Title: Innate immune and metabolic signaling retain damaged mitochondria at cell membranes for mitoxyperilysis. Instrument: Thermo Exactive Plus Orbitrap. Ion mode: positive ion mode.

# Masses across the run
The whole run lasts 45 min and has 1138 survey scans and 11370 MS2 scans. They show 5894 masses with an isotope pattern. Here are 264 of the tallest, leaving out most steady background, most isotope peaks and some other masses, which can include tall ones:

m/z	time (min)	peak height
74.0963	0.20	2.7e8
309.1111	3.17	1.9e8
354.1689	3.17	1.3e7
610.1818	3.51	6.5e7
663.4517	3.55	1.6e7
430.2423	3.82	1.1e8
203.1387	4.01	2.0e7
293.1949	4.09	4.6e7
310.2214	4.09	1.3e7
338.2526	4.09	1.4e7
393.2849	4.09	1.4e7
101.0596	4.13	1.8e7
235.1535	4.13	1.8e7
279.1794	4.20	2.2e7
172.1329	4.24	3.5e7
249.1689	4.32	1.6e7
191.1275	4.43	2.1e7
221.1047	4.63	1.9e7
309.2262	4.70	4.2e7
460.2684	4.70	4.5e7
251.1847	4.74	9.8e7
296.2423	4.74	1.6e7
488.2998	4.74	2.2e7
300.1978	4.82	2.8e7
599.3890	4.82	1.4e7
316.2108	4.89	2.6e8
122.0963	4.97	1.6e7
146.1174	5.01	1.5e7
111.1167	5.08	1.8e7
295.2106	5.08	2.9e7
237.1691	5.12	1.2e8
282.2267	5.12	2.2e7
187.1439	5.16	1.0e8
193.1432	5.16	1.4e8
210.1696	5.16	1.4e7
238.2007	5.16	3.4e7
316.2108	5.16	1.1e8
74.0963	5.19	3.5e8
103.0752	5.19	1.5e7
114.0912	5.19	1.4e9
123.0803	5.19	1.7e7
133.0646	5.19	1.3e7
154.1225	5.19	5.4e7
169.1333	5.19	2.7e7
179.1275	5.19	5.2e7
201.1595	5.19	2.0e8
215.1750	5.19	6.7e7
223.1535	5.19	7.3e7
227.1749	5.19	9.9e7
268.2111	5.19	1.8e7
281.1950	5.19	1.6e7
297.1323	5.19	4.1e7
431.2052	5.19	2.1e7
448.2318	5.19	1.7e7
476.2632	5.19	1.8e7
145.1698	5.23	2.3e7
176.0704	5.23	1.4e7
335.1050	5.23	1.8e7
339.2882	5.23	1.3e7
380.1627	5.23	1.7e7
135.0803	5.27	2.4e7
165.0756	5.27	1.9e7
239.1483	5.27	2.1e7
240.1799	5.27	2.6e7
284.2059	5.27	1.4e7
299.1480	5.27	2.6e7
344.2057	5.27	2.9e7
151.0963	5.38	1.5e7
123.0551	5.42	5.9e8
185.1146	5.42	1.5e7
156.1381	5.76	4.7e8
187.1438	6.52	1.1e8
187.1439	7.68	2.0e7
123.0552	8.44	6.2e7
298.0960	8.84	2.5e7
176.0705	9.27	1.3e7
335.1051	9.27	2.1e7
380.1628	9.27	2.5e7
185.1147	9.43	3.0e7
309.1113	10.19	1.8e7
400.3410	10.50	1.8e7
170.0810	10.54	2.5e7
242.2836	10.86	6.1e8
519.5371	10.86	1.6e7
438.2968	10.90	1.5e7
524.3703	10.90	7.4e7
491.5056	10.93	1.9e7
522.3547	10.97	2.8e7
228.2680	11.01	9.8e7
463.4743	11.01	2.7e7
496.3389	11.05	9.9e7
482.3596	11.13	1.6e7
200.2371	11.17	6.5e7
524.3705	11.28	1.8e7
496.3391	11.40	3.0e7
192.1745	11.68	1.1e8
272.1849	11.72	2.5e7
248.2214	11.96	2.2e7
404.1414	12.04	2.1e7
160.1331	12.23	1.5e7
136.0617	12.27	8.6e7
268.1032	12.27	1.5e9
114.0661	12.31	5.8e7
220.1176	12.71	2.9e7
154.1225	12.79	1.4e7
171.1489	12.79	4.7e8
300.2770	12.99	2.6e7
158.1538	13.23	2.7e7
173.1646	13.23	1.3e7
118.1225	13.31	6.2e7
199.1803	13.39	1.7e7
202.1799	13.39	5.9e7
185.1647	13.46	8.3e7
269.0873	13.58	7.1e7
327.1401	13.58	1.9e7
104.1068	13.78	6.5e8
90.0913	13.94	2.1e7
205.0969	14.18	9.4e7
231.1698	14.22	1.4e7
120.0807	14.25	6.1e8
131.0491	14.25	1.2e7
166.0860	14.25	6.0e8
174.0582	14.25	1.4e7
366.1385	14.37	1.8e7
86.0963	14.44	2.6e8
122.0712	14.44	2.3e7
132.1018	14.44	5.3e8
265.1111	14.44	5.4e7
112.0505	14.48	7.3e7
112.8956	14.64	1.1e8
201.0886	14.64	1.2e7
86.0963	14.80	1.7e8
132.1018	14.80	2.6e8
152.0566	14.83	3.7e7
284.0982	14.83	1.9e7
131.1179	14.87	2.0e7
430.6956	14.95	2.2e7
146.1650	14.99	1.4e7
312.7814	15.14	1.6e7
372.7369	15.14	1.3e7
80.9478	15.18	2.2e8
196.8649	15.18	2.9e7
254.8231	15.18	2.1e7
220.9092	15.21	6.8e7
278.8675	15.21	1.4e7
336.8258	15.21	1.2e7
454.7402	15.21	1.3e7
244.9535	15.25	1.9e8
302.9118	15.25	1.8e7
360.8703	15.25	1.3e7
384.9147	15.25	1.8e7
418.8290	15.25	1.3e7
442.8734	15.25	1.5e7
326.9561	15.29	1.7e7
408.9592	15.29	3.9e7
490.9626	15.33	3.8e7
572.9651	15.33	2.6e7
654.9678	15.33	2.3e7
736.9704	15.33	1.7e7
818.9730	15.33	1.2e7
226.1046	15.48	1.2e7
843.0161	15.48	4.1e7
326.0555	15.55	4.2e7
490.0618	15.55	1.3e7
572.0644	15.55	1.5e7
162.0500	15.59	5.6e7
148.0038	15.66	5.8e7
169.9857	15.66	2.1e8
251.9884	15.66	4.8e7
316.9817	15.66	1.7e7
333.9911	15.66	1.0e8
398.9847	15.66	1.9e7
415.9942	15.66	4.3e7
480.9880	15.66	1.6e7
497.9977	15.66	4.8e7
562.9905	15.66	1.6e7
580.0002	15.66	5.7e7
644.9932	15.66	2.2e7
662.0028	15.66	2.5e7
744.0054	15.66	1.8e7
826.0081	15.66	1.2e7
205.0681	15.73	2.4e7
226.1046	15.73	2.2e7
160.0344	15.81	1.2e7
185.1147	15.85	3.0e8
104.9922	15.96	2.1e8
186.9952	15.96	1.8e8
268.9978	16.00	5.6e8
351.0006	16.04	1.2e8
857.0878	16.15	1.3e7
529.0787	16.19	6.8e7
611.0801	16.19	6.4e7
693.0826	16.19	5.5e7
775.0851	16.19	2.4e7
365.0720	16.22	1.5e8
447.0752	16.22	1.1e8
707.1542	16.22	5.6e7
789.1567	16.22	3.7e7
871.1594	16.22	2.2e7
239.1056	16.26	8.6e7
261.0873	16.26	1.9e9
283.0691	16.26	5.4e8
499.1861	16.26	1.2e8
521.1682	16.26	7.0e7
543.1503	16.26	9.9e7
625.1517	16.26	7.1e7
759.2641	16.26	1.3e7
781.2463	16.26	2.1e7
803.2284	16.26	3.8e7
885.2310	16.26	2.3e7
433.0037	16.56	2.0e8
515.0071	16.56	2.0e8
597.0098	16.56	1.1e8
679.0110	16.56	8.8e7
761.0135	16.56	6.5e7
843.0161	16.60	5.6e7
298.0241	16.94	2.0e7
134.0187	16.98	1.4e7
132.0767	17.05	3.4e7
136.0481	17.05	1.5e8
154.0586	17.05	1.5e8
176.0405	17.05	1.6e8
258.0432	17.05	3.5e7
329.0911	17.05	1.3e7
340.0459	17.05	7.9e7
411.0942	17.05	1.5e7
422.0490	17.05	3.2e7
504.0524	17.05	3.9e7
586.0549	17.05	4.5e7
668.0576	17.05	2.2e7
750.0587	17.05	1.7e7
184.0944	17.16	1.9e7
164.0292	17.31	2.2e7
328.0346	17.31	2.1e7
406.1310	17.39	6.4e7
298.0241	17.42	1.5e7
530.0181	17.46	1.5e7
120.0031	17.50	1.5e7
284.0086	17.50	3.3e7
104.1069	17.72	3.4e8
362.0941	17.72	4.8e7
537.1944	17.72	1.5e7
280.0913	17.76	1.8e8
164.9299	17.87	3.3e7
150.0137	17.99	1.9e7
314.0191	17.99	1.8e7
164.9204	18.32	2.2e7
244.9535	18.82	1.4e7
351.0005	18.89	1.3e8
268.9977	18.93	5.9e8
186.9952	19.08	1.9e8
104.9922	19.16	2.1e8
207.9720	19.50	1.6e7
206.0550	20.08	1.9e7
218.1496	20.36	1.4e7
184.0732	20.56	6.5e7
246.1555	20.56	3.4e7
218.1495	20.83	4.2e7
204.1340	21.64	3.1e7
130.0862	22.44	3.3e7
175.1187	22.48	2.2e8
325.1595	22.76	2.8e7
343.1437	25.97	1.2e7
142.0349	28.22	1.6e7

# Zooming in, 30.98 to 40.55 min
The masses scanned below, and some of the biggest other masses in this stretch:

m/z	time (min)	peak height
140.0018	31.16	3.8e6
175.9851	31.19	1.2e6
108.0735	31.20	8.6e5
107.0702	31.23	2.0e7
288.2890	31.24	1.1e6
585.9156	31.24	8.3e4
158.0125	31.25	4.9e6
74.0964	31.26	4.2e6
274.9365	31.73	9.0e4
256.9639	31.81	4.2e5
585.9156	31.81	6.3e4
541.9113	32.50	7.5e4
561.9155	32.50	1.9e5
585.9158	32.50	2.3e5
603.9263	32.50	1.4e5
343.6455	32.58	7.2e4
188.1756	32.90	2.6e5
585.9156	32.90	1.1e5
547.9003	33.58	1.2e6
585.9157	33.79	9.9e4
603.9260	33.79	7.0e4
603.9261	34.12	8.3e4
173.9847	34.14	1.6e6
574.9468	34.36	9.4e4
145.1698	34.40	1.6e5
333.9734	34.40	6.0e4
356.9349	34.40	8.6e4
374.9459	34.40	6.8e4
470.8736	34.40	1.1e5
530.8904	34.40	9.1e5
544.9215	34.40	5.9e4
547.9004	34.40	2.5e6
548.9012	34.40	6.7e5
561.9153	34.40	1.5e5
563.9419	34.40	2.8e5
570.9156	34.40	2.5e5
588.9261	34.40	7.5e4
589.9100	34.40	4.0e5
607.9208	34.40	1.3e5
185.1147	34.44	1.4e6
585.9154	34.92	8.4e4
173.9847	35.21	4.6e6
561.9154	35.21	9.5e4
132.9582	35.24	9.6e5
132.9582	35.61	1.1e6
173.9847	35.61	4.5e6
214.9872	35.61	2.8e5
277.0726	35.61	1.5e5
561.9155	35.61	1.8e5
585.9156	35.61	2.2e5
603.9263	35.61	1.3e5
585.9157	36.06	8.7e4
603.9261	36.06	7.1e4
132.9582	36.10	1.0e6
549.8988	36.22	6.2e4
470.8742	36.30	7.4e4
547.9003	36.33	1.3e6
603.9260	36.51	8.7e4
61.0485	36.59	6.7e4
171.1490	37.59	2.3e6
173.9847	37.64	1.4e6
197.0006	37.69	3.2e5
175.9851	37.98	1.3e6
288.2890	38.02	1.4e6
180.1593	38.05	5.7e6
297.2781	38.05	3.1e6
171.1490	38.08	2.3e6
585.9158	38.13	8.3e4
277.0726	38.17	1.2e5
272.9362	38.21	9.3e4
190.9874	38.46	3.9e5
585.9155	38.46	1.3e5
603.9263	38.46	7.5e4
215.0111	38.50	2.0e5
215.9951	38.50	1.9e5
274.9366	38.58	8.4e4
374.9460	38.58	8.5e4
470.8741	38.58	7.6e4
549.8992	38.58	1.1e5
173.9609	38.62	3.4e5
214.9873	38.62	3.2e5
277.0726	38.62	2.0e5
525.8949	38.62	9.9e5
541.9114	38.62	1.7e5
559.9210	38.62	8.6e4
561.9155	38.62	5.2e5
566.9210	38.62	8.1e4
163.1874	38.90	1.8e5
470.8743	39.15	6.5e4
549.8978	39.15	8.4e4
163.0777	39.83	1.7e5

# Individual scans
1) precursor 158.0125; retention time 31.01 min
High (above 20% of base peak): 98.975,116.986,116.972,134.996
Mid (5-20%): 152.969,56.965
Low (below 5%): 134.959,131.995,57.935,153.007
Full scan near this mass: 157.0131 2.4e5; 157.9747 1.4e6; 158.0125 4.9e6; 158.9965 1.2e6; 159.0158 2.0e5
Reads as inorganic or metal-containing ion.

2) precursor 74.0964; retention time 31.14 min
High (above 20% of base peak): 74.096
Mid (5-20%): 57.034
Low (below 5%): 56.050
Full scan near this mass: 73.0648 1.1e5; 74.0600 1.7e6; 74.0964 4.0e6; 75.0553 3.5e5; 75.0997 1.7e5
Ion formula probably C4H12N+.

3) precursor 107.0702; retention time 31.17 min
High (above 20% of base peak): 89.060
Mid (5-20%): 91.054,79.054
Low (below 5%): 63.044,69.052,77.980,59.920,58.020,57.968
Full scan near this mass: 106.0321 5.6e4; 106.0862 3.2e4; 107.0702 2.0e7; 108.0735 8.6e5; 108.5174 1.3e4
[M+H]+ of C4H10O3, probably Diethylene glycol, OCCOCCO. Likely class: Organooxygen compounds.
Candidates for C4H10O3 [M+H]+, with the chance of each: Diethylene glycol, OCCOCCO 71%; none of these 29%
Annotated peaks: 89.060: C4H9O2+ (H2O lost)

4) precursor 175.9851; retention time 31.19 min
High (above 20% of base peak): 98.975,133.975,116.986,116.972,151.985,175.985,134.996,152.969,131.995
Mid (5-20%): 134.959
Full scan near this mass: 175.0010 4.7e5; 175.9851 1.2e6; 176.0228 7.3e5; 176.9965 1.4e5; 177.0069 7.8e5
Reads as inorganic or metal-containing ion.

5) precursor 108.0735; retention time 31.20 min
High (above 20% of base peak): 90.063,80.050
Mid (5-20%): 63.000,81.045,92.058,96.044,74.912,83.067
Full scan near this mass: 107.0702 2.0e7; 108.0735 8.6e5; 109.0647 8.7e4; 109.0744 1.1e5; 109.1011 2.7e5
Ion formula probably C4H11O3+. What was isolated is the M+1 isotope of that ion.

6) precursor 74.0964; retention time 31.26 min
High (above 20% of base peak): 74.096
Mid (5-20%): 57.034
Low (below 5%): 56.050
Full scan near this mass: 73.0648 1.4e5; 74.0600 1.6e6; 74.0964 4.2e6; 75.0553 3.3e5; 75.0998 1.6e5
Ion formula probably C4H12N+.

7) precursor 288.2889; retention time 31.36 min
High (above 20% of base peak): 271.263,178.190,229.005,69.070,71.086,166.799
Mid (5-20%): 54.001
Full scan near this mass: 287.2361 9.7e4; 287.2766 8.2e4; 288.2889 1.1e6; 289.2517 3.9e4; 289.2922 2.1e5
[M+NH4]+ of C17H34O2; a weak lead is FA 17:0, CCCCCCCCCCCCCCCCC(=O)O or something close to it.
Annotated peaks: 271.263: C17H35O2+ (NH3 lost); 71.086: C5H11+; 69.070: C5H9+

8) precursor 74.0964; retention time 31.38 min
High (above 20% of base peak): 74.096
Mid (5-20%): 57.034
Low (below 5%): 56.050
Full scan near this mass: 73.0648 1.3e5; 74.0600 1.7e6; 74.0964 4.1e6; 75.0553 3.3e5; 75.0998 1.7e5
Ion formula probably C4H12N+.

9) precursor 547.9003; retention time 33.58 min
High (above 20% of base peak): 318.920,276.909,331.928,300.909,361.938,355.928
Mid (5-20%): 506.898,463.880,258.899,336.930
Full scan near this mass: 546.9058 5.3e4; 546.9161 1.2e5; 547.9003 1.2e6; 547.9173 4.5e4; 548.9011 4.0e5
Reads as inorganic or metal-containing ion.

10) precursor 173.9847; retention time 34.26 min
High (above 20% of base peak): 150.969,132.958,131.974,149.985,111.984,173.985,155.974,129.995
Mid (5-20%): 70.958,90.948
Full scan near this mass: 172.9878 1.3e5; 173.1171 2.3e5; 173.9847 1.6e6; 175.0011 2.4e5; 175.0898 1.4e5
Reads as inorganic or metal-containing ion.

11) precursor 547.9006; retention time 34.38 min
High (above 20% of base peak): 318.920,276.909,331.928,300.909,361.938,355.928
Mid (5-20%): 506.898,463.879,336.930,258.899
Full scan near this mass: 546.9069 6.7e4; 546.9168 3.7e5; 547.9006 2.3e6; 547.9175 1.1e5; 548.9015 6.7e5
Reads as inorganic or metal-containing ion.

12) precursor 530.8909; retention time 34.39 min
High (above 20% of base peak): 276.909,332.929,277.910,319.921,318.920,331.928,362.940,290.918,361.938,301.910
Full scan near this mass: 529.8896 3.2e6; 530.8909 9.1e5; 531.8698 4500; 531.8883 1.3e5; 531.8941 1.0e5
Reads as inorganic or metal-containing ion.

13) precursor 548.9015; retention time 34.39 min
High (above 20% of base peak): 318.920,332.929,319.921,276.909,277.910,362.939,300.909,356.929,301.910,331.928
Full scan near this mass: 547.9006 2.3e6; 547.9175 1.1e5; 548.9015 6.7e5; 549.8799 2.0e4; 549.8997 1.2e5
Reads as inorganic or metal-containing ion.

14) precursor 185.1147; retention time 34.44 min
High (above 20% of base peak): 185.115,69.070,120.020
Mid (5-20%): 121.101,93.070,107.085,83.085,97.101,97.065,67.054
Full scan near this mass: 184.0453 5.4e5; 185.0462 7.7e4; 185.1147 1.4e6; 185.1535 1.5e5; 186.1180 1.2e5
Unassigned.

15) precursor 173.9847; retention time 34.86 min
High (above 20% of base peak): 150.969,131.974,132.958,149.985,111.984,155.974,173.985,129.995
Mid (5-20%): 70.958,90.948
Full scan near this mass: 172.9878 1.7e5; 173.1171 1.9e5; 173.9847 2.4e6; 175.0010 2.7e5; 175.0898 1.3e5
Reads as inorganic or metal-containing ion.

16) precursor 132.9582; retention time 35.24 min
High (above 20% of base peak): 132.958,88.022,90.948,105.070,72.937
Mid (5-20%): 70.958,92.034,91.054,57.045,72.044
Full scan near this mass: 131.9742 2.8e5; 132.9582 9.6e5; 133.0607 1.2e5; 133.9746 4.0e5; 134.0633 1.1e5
Reads as iron adduct ion (FeC2H5O3+).

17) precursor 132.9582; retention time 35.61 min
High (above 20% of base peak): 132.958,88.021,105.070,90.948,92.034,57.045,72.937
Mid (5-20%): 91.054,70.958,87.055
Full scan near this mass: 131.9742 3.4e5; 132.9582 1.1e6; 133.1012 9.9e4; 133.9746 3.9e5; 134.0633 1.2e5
Reads as iron adduct ion (FeC2H5O3+).

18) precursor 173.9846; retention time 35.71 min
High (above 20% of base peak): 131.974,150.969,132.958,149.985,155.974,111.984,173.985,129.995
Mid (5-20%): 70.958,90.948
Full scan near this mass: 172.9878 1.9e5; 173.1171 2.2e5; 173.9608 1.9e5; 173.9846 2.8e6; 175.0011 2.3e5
Reads as inorganic or metal-containing ion.

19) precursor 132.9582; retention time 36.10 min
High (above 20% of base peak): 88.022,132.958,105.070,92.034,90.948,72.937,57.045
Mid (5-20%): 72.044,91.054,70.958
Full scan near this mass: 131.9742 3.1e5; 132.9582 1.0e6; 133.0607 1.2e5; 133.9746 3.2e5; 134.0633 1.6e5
Reads as iron adduct ion (FeC2H5O3+).

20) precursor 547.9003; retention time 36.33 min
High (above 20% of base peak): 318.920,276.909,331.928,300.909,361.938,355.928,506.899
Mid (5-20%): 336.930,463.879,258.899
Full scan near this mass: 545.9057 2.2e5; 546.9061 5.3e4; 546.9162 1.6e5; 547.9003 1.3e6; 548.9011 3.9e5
Reads as inorganic or metal-containing ion.

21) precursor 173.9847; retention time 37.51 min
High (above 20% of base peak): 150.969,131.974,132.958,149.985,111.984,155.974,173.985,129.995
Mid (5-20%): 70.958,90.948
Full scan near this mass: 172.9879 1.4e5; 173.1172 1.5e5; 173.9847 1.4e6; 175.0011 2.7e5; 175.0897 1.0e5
Reads as inorganic or metal-containing ion.

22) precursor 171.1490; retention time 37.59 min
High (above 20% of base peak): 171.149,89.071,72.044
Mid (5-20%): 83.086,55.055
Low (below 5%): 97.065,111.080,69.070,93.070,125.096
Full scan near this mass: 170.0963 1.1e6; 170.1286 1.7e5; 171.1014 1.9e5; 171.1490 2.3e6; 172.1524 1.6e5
C9H19N2O+; most likely C9H18N2O as [M+H]+. No structure assigned.
Candidates for C9H18N2O [M+H]+, with the chance of each: 3-Cyclohexyl-1,1-dimethylurea, CN(C)C(=O)NC1CCCCC1 28%; none of these 72%
Annotated peaks: 171.149: C9H19N2O+ precursor; 89.071: C3H9N2O+ (C6H10 lost); 83.086: C6H11+ (C3H8N2O lost); 72.044: C3H6NO+ (C6H13N lost); 55.055: C4H7+ (C5H12N2O lost)

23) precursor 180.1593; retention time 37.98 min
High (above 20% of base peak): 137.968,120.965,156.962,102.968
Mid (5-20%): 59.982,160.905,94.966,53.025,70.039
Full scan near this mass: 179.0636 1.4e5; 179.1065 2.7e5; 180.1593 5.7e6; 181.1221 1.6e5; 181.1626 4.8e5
Reads as inorganic or metal-containing ion.

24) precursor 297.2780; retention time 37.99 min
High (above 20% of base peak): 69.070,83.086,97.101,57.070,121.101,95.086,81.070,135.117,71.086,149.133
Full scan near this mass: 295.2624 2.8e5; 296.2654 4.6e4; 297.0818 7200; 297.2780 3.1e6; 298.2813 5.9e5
A weak lead: FA 18:1 methyl ester, C19H36O2, [M+H]+.
Annotated peaks: 149.133: C11H17+; 135.117: C10H15+; 121.101: C9H13+; 97.101: C7H13+; 95.086: C7H11+; 83.086: C6H11+; 81.070: C6H9+; 71.086: C5H11+; 69.070: C5H9+; 57.070: C4H9+

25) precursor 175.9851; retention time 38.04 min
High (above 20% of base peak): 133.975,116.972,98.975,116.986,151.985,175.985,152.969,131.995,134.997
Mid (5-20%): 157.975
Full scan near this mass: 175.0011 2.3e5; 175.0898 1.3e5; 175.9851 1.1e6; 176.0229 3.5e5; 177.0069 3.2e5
Reads as inorganic or metal-containing ion.

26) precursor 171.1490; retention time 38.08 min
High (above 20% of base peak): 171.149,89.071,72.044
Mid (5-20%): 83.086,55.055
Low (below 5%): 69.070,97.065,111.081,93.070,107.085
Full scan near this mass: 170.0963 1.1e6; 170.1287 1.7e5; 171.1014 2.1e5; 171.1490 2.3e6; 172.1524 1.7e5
C9H19N2O+; most likely C9H18N2O as [M+H]+. No structure assigned.
Candidates for C9H18N2O [M+H]+, with the chance of each: 3-Cyclohexyl-1,1-dimethylurea, CN(C)C(=O)NC1CCCCC1 28%; none of these 72%
Annotated peaks: 171.149: C9H19N2O+ precursor; 89.071: C3H9N2O+ (C6H10 lost); 83.086: C6H11+ (C3H8N2O lost); 72.044: C3H6NO+ (C6H13N lost); 55.055: C4H7+ (C5H12N2O lost)

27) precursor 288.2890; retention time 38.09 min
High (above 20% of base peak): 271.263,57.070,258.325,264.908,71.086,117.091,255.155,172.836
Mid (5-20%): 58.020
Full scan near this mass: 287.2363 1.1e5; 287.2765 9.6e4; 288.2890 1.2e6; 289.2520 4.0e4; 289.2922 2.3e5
C17H38NO2+; most likely C17H34O2 as [M+NH4]+. No structure assigned.
Candidates for C17H34O2 [M+NH4]+, with the chance of each: FA 17:0, CCCCCCCCCCCCCCCCC(=O)O 49%; undecan-2-yl hexanoate, CCCCCCCCCC(C)OC(=O)CCCCC 4%; none of these 47%
Annotated peaks: 271.263: C17H35O2+ (NH3 lost); 117.091: C6H13O2+ (C11H25N lost); 71.086: C5H11+; 57.070: C4H9+

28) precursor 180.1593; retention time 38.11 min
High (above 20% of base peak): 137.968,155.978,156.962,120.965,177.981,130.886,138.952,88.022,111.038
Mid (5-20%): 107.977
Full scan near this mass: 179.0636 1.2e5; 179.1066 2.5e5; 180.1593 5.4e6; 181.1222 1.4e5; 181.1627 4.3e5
Reads as inorganic or metal-containing ion. A better scan would help confirm this.

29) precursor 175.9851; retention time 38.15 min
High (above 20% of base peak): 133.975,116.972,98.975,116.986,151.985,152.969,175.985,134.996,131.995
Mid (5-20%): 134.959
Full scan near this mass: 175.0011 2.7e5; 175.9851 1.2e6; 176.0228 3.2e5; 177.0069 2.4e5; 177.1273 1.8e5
Reads as inorganic or metal-containing ion.

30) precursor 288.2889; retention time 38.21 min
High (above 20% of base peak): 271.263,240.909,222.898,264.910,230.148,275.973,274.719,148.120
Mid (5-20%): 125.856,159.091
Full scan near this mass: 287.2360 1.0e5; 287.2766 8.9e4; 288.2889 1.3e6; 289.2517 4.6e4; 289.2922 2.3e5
The ion is C17H38NO2+. Some main peaks are unassigned, so the spectrum may be mixed.

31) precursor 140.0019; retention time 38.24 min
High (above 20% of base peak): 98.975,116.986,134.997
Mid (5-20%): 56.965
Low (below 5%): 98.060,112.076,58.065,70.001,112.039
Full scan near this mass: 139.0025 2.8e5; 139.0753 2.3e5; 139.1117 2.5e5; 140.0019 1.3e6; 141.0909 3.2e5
Reads as inorganic or metal-containing ion.

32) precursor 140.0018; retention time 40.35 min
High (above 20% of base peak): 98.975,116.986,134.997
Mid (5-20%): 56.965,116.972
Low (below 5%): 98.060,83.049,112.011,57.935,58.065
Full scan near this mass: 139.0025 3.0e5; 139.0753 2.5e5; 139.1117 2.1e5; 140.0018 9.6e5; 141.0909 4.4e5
Reads as inorganic or metal-containing ion.

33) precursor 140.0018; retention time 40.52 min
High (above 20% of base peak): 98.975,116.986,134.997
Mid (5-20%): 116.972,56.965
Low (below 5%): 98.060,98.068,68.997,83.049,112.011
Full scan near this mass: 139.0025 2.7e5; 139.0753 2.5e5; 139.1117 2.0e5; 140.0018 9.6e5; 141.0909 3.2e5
Reads as inorganic or metal-containing ion.

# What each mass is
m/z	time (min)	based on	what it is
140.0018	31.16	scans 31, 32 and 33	probably an inorganic or metal-containing ion
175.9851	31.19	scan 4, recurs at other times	probably an inorganic or metal-containing ion (perhaps background, or a peak's tail)
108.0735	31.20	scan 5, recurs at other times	perhaps an isotope peak of C4H11O3+ (perhaps background, or a peak's tail)
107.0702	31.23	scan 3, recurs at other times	likely Diethylene glycol, C4H10O3 [M+H]+, usually a lab contaminant (perhaps background, or a peak's tail)
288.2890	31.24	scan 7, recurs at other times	tentatively FA 17:0 or an isomer, C17H34O2 [M+NH4]+ (perhaps background, or a peak's tail)
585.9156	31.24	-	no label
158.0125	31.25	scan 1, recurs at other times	probably an inorganic or metal-containing ion (perhaps background, or a peak's tail)
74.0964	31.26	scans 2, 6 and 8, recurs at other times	tentatively C4H12N+ (perhaps background, or a peak's tail)
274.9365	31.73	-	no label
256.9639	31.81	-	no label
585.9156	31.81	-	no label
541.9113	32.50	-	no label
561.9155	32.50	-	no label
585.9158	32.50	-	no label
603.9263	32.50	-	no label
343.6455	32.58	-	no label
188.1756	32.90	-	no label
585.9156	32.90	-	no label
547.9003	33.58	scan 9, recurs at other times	probably an inorganic or metal-containing ion (perhaps background, or a peak's tail)
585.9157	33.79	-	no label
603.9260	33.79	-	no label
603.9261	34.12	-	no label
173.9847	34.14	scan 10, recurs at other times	probably an inorganic or metal-containing ion (perhaps background, or a peak's tail)
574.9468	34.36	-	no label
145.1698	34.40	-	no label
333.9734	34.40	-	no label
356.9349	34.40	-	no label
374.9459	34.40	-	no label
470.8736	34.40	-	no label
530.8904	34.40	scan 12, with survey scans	probably an isotope peak of 529.8895
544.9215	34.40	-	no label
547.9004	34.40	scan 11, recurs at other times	probably an inorganic or metal-containing ion (perhaps background, or a peak's tail)
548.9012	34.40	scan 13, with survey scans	probably an isotope peak of 547.9004
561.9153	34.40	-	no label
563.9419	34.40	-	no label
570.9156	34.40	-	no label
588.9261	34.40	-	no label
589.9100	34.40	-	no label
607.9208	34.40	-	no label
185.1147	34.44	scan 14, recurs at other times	no label (perhaps background, or a peak's tail)
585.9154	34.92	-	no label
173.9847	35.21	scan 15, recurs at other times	probably an inorganic or metal-containing ion (perhaps background, or a peak's tail)
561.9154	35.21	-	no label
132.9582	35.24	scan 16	probably an iron adduct ion
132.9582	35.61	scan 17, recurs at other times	probably an iron adduct ion (perhaps background, or a peak's tail)
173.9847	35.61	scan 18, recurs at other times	probably an inorganic or metal-containing ion (perhaps background, or a peak's tail)
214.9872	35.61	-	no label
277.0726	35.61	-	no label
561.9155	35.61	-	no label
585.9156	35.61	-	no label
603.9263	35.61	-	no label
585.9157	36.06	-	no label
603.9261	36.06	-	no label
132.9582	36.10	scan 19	probably an iron adduct ion
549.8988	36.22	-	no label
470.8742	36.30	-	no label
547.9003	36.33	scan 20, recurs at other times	probably an inorganic or metal-containing ion (perhaps background, or a peak's tail)
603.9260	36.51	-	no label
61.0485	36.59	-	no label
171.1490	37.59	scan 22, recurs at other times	probably C9H18N2O [M+H]+ (perhaps background, or a peak's tail)
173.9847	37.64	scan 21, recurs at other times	probably an inorganic or metal-containing ion (perhaps background, or a peak's tail)
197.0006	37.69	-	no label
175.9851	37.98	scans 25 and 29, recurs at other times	probably an inorganic or metal-containing ion (perhaps background, or a peak's tail)
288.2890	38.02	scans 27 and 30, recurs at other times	probably C17H34O2 [M+NH4]+ (perhaps background, or a peak's tail)
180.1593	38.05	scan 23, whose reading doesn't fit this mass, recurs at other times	no label (perhaps background, or a peak's tail)
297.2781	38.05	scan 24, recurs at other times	tentatively FA 18:1 methyl ester, C19H36O2 [M+H]+ (perhaps background, or a peak's tail)
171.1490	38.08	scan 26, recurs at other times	probably C9H18N2O [M+H]+ (perhaps background, or a peak's tail)
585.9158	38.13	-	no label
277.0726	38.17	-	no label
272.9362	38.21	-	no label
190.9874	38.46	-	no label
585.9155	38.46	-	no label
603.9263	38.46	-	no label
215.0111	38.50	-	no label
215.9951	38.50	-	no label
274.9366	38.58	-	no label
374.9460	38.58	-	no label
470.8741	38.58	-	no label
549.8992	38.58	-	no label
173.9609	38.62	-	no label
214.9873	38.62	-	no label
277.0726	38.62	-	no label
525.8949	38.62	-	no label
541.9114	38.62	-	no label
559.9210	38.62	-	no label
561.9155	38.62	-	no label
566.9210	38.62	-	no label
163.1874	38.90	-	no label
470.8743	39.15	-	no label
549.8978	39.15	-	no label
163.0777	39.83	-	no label